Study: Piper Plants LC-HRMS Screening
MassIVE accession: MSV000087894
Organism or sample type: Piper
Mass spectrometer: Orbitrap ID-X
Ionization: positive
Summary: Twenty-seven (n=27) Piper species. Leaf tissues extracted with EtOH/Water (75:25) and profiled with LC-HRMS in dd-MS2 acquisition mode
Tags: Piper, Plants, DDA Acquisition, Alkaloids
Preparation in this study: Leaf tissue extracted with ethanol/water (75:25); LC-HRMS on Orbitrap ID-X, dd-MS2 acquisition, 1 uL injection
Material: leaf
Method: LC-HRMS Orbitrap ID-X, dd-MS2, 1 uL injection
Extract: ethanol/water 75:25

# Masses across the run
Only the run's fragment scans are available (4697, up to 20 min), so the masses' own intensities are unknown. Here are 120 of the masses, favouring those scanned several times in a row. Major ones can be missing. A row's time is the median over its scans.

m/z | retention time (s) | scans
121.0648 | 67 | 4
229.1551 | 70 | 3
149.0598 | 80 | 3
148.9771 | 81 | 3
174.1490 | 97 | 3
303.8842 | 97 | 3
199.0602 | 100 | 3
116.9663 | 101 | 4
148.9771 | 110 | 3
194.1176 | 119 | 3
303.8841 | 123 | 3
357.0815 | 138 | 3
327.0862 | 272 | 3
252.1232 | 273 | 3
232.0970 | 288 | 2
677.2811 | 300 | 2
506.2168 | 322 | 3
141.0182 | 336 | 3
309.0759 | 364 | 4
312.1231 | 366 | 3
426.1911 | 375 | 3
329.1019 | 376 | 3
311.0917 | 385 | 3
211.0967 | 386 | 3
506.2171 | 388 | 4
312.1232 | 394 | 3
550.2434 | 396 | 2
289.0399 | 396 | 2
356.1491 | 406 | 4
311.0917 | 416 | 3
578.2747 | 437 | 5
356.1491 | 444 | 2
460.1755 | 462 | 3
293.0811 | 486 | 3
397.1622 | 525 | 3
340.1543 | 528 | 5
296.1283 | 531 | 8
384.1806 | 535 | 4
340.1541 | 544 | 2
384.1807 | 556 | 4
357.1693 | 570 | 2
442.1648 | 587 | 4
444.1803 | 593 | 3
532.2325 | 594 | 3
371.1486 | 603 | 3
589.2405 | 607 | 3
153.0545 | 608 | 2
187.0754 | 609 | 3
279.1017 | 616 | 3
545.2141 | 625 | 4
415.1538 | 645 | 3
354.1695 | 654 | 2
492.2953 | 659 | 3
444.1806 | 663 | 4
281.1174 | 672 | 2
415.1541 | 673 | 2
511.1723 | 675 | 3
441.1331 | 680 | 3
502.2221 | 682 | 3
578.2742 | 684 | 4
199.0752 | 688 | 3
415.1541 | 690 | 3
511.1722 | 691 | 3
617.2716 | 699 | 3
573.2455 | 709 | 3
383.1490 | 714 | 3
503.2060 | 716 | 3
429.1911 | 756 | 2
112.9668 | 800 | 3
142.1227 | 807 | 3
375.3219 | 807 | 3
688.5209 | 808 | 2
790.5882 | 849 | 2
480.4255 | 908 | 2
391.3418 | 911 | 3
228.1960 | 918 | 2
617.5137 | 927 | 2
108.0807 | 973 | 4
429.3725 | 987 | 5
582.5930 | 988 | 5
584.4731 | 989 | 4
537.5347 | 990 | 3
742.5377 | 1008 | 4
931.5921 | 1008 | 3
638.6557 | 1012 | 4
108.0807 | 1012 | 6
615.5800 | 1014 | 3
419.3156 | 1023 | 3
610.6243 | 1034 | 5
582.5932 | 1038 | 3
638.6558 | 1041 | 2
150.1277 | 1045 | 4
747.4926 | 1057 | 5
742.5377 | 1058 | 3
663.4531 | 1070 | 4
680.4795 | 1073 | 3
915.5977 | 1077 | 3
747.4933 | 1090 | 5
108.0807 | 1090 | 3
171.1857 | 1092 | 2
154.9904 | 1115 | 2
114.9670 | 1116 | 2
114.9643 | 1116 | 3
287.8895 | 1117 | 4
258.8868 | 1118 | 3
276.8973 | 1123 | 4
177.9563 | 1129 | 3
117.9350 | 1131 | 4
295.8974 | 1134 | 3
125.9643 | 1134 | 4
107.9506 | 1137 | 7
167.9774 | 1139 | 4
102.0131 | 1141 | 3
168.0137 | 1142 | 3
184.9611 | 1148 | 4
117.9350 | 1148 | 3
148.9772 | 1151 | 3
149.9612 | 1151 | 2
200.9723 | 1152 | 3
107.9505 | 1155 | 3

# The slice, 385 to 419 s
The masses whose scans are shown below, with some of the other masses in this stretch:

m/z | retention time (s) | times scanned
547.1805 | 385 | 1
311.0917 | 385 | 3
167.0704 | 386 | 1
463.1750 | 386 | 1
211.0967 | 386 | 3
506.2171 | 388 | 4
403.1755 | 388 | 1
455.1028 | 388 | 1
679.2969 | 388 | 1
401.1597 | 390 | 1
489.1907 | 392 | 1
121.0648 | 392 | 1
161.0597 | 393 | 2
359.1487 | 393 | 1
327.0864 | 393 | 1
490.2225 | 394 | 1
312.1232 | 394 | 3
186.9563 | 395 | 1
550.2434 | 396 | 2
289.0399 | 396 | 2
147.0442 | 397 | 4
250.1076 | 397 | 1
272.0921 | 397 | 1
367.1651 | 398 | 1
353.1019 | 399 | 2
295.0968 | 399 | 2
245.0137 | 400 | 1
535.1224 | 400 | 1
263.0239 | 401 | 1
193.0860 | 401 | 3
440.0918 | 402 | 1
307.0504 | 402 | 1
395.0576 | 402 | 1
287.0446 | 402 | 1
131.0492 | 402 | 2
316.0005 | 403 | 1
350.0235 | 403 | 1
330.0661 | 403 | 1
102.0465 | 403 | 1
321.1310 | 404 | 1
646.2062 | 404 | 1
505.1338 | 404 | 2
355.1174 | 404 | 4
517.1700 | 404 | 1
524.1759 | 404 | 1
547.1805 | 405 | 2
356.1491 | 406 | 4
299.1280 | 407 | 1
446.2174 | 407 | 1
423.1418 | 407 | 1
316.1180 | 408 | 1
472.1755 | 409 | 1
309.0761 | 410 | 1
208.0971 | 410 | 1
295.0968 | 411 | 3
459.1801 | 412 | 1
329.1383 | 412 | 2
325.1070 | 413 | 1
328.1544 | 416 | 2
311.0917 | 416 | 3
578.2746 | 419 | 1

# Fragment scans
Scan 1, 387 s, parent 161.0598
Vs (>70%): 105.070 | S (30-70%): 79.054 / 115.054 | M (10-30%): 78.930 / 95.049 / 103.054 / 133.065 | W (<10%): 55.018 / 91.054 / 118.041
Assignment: Composition C10H9O2+; not identified further.

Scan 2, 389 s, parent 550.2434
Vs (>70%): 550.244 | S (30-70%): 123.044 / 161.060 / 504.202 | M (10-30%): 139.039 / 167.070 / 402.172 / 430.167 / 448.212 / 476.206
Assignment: Tentative composition C31H36NO8+.

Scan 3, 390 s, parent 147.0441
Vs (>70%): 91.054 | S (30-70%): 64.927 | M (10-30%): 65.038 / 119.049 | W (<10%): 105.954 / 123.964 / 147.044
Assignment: Composition C9H7O2+; not identified further.

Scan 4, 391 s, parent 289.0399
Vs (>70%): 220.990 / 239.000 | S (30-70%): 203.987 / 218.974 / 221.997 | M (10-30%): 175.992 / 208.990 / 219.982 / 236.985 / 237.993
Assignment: Formula: undetermined. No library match.

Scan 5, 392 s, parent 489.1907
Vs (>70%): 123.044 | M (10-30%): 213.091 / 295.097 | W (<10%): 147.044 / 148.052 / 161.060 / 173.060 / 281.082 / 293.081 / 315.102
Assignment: Tentative composition C29H29O7+.

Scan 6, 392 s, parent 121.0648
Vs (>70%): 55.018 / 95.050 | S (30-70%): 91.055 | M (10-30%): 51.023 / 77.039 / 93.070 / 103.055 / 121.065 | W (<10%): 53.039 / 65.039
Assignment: Composition C8H9O+; not identified further.

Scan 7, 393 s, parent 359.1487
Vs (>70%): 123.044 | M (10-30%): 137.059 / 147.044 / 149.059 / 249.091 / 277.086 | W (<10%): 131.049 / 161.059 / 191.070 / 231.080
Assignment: Composition C20H23O6+; not identified further.

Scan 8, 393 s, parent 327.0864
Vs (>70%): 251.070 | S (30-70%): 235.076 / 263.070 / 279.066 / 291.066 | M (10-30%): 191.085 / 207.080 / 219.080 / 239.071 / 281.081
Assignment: Composition C18H15O6+; not identified further.

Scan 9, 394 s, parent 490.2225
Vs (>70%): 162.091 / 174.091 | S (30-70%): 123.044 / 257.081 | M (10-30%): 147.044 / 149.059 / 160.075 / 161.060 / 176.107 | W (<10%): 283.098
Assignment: C29H32NO6+ fits the precursor's mass; [M+H]+ of C29H31NO6. Structure not assigned.

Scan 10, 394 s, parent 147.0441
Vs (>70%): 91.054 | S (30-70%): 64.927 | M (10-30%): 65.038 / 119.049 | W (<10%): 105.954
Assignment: Composition C9H7O2+; not identified further.

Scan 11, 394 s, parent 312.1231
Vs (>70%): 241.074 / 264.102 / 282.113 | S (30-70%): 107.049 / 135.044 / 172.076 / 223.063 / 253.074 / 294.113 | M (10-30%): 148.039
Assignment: Ion C18H18NO4+, likely [M+H]+ of C18H17NO4; structure open.

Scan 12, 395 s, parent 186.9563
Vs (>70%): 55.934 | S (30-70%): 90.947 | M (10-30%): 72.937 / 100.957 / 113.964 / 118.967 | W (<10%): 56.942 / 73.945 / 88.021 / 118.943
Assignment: Likely inorganic or metal-containing ion.

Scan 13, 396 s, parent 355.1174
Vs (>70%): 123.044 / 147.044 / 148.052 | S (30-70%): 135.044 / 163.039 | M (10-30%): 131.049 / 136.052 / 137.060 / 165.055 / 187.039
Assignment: Ion C20H19O6+, likely [M+H]+ of C20H18O6; structure open.

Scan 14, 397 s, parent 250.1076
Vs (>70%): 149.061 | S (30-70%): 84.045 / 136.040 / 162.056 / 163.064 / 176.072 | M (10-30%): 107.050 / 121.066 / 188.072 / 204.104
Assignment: Losses from the precursor: C5H7NO3 to 121.066. Tentative composition C13H16NO4+.

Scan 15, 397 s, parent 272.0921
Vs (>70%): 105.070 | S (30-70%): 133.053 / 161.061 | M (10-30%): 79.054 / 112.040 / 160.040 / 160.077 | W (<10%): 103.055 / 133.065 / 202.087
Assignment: Tentative composition C15H14NO4+. A better scan would help confirm this.

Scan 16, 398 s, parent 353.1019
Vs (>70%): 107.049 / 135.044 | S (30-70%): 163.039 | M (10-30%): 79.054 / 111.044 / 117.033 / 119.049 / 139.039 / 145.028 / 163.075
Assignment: Composition C20H17O6+; not identified further.

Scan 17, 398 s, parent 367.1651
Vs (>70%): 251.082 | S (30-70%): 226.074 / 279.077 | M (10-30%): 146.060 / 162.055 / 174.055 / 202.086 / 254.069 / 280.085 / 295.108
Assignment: Ion C21H23N2O4+, likely [M+H]+ of C21H22N2O4; structure open.

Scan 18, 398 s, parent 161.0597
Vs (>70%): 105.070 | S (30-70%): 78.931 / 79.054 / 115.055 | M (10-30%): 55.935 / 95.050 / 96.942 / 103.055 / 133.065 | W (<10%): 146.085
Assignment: Losses from the precursor: CO to 133.065, CH2O2 to 115.055. Tentatively 4-Methoxycinnamic acid, COc1ccc(C=CC(=O)O)cc1 (C10H10O3, [M+H-H2O]+). A better scan would help confirm this.
Chance of each structure for C10H10O3 [M+H-H2O]+:
- 4-Methoxycinnamic acid, COc1ccc(C=CC(=O)O)cc1 0.54
- 2-Methoxycinnamic acid, COc1ccccc1C=CC(=O)O 0.09
- 3-Methoxycinnamic acid, COc1cccc(C=CC(=O)O)c1 0.08
- 3-hydroxy-5-methoxy-2,3-dihydroinden-1-one, COc1ccc2c(c1)C(O)CC2=O 0.04
- not listed 0.25

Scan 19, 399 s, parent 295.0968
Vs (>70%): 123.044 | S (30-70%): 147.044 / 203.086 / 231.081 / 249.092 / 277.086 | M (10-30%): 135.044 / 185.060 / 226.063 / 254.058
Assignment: Composition C18H15O4+; not identified further.

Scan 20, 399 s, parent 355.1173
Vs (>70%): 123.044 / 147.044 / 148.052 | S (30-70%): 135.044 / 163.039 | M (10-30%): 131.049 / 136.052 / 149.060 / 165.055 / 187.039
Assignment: Ion C20H19O6+, likely [M+H]+ of C20H18O6; structure open.

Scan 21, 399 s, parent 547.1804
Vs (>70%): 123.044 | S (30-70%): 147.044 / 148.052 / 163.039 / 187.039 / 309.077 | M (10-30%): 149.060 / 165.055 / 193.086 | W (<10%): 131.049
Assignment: Composition C27H31O12+; not identified further.

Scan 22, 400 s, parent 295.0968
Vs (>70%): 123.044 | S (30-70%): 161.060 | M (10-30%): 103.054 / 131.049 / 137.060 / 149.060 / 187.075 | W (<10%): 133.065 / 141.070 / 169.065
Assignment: Composition C18H15O4+; not identified further.

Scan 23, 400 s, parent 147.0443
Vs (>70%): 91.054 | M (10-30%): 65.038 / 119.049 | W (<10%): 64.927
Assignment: Composition C9H7O2+; not identified further.

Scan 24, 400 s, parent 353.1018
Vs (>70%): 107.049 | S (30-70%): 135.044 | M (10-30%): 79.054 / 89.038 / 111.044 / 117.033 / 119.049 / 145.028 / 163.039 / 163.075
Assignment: Composition C20H17O6+; not identified further.

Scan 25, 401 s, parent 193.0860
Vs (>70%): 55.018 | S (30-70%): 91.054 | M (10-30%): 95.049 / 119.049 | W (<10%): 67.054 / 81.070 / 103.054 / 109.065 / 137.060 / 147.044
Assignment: Composition C11H13O3+; not identified further.

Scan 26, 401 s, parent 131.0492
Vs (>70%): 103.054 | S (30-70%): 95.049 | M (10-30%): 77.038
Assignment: Composition C9H7O+; not identified further.

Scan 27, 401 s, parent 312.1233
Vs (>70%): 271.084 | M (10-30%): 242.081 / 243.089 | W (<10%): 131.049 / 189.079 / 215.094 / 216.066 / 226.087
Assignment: Composition C18H18NO4+; not identified further.

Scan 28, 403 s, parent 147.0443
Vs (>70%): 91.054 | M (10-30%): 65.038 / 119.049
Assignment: Composition C9H7O2+; not identified further.

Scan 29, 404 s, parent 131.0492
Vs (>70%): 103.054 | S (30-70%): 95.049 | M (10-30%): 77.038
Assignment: Composition C9H7O+; not identified further.

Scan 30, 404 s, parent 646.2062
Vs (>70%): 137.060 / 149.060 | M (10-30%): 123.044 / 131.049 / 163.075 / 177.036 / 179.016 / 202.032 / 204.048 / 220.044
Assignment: Small ions: 137.060 C8H9O2+, 123.044 C7H7O2+. Formula: undetermined. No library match.

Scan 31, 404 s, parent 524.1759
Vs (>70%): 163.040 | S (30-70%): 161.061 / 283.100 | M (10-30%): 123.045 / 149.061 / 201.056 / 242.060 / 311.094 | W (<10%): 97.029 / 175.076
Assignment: Tentative composition C24H30NO12+.

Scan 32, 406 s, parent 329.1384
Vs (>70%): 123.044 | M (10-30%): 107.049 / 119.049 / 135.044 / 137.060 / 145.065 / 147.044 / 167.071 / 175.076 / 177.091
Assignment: Composition C19H21O5+; not identified further.

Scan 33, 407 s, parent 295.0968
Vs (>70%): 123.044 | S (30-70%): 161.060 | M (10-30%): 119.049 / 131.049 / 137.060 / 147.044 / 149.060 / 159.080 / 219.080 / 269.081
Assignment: Composition C18H15O4+; not identified further.

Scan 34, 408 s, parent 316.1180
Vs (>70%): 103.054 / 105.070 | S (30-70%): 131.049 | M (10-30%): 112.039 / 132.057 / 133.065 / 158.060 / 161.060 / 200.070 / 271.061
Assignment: Ion C17H18NO5+, likely [M+H]+ of C17H17NO5; structure open.

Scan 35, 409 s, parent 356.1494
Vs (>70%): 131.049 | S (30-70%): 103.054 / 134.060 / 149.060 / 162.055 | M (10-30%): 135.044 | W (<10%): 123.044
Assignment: Tentative composition C20H22NO5+.

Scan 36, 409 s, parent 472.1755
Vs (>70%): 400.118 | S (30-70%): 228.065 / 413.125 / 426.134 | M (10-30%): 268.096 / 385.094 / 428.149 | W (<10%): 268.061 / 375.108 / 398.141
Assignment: Losses from the precursor: C2H6O to 426.134. Tentative composition C28H26NO6+.

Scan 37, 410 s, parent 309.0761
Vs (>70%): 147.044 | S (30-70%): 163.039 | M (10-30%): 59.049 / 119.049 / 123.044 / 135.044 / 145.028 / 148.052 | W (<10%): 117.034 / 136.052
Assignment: Composition C18H13O5+; not identified further.

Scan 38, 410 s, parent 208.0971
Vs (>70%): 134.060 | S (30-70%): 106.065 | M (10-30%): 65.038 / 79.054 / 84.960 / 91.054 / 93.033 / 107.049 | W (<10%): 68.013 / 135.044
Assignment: Losses from the precursor: C5H7NO3 to 79.054. Ion C11H14NO3+, likely [M+H]+ of C11H13NO3; structure open.

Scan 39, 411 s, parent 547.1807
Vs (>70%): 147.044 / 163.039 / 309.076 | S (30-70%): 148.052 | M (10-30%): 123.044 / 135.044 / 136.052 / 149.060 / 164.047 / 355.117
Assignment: Composition C27H31O12+; not identified further.

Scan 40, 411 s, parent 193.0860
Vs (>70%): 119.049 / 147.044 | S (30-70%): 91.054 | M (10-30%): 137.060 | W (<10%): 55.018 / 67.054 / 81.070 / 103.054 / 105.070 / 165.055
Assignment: Composition C11H13O3+; not identified further.

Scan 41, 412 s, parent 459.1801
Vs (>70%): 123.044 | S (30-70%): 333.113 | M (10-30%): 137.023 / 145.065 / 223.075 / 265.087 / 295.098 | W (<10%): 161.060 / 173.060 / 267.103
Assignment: Small ions: 123.044 C7H7O2+. Formula: undetermined. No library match.

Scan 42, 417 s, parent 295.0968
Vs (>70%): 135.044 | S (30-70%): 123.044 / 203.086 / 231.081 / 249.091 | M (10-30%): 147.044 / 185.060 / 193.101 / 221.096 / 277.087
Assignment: Composition C18H15O4+; not identified further.

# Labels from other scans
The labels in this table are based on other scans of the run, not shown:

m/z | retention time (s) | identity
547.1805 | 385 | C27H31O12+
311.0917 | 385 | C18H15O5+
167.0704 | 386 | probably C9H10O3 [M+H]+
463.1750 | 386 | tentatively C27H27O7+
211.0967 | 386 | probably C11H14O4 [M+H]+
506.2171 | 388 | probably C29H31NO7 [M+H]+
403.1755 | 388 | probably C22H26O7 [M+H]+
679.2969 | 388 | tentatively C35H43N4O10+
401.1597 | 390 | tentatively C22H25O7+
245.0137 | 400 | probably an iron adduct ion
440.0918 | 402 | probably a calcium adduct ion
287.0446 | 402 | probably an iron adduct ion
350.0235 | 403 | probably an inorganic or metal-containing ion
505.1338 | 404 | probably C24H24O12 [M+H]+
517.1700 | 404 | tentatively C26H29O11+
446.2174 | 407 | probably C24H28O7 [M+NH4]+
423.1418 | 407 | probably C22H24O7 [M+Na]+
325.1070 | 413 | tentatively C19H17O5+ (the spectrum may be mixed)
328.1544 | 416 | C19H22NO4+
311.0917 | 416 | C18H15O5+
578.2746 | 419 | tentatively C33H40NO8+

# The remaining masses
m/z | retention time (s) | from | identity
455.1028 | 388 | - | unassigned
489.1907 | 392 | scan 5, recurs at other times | tentatively C29H29O7+ (perhaps background, or a peak's tail)
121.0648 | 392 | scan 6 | C8H9O+
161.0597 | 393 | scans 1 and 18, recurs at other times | tentatively 4-Methoxycinnamic acid, C10H10O3 [M+H-H2O]+ (perhaps background, or a peak's tail)
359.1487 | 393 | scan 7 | C20H23O6+
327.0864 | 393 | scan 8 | C18H15O6+
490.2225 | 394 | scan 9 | probably C29H31NO6 [M+H]+
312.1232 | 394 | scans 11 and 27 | probably C18H17NO4 [M+H]+
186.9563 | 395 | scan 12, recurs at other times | probably an inorganic or metal-containing ion (perhaps background, or a peak's tail)
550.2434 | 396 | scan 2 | tentatively C31H36NO8+
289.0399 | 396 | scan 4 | unassigned
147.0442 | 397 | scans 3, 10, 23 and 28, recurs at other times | C9H7O2+ (perhaps background, or a peak's tail)
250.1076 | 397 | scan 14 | tentatively C13H16NO4+
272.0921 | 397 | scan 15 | tentatively C15H14NO4+
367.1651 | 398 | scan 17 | probably C21H22N2O4 [M+H]+
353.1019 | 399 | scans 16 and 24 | C20H17O6+
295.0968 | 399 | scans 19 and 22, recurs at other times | C18H15O4+ (perhaps background, or a peak's tail)
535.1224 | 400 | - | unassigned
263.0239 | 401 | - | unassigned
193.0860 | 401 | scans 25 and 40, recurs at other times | C11H13O3+ (perhaps background, or a peak's tail)
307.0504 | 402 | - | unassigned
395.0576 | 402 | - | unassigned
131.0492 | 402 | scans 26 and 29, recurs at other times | C9H7O+ (perhaps background, or a peak's tail)
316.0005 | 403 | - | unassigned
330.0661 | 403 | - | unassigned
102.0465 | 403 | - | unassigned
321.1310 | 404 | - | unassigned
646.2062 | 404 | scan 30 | unassigned
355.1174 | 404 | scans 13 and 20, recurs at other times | probably C20H18O6 [M+H]+ (perhaps background, or a peak's tail)
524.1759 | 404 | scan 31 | tentatively C24H30NO12+
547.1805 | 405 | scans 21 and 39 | C27H31O12+
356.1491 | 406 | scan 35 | tentatively C20H22NO5+
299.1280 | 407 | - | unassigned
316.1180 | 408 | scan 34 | probably C17H17NO5 [M+H]+
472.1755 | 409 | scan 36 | tentatively C28H26NO6+
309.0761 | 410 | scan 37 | C18H13O5+
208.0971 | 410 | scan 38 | probably C11H13NO3 [M+H]+
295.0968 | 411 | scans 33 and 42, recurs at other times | C18H15O4+ (perhaps background, or a peak's tail)
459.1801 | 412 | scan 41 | unassigned
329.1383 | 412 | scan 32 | C19H21O5+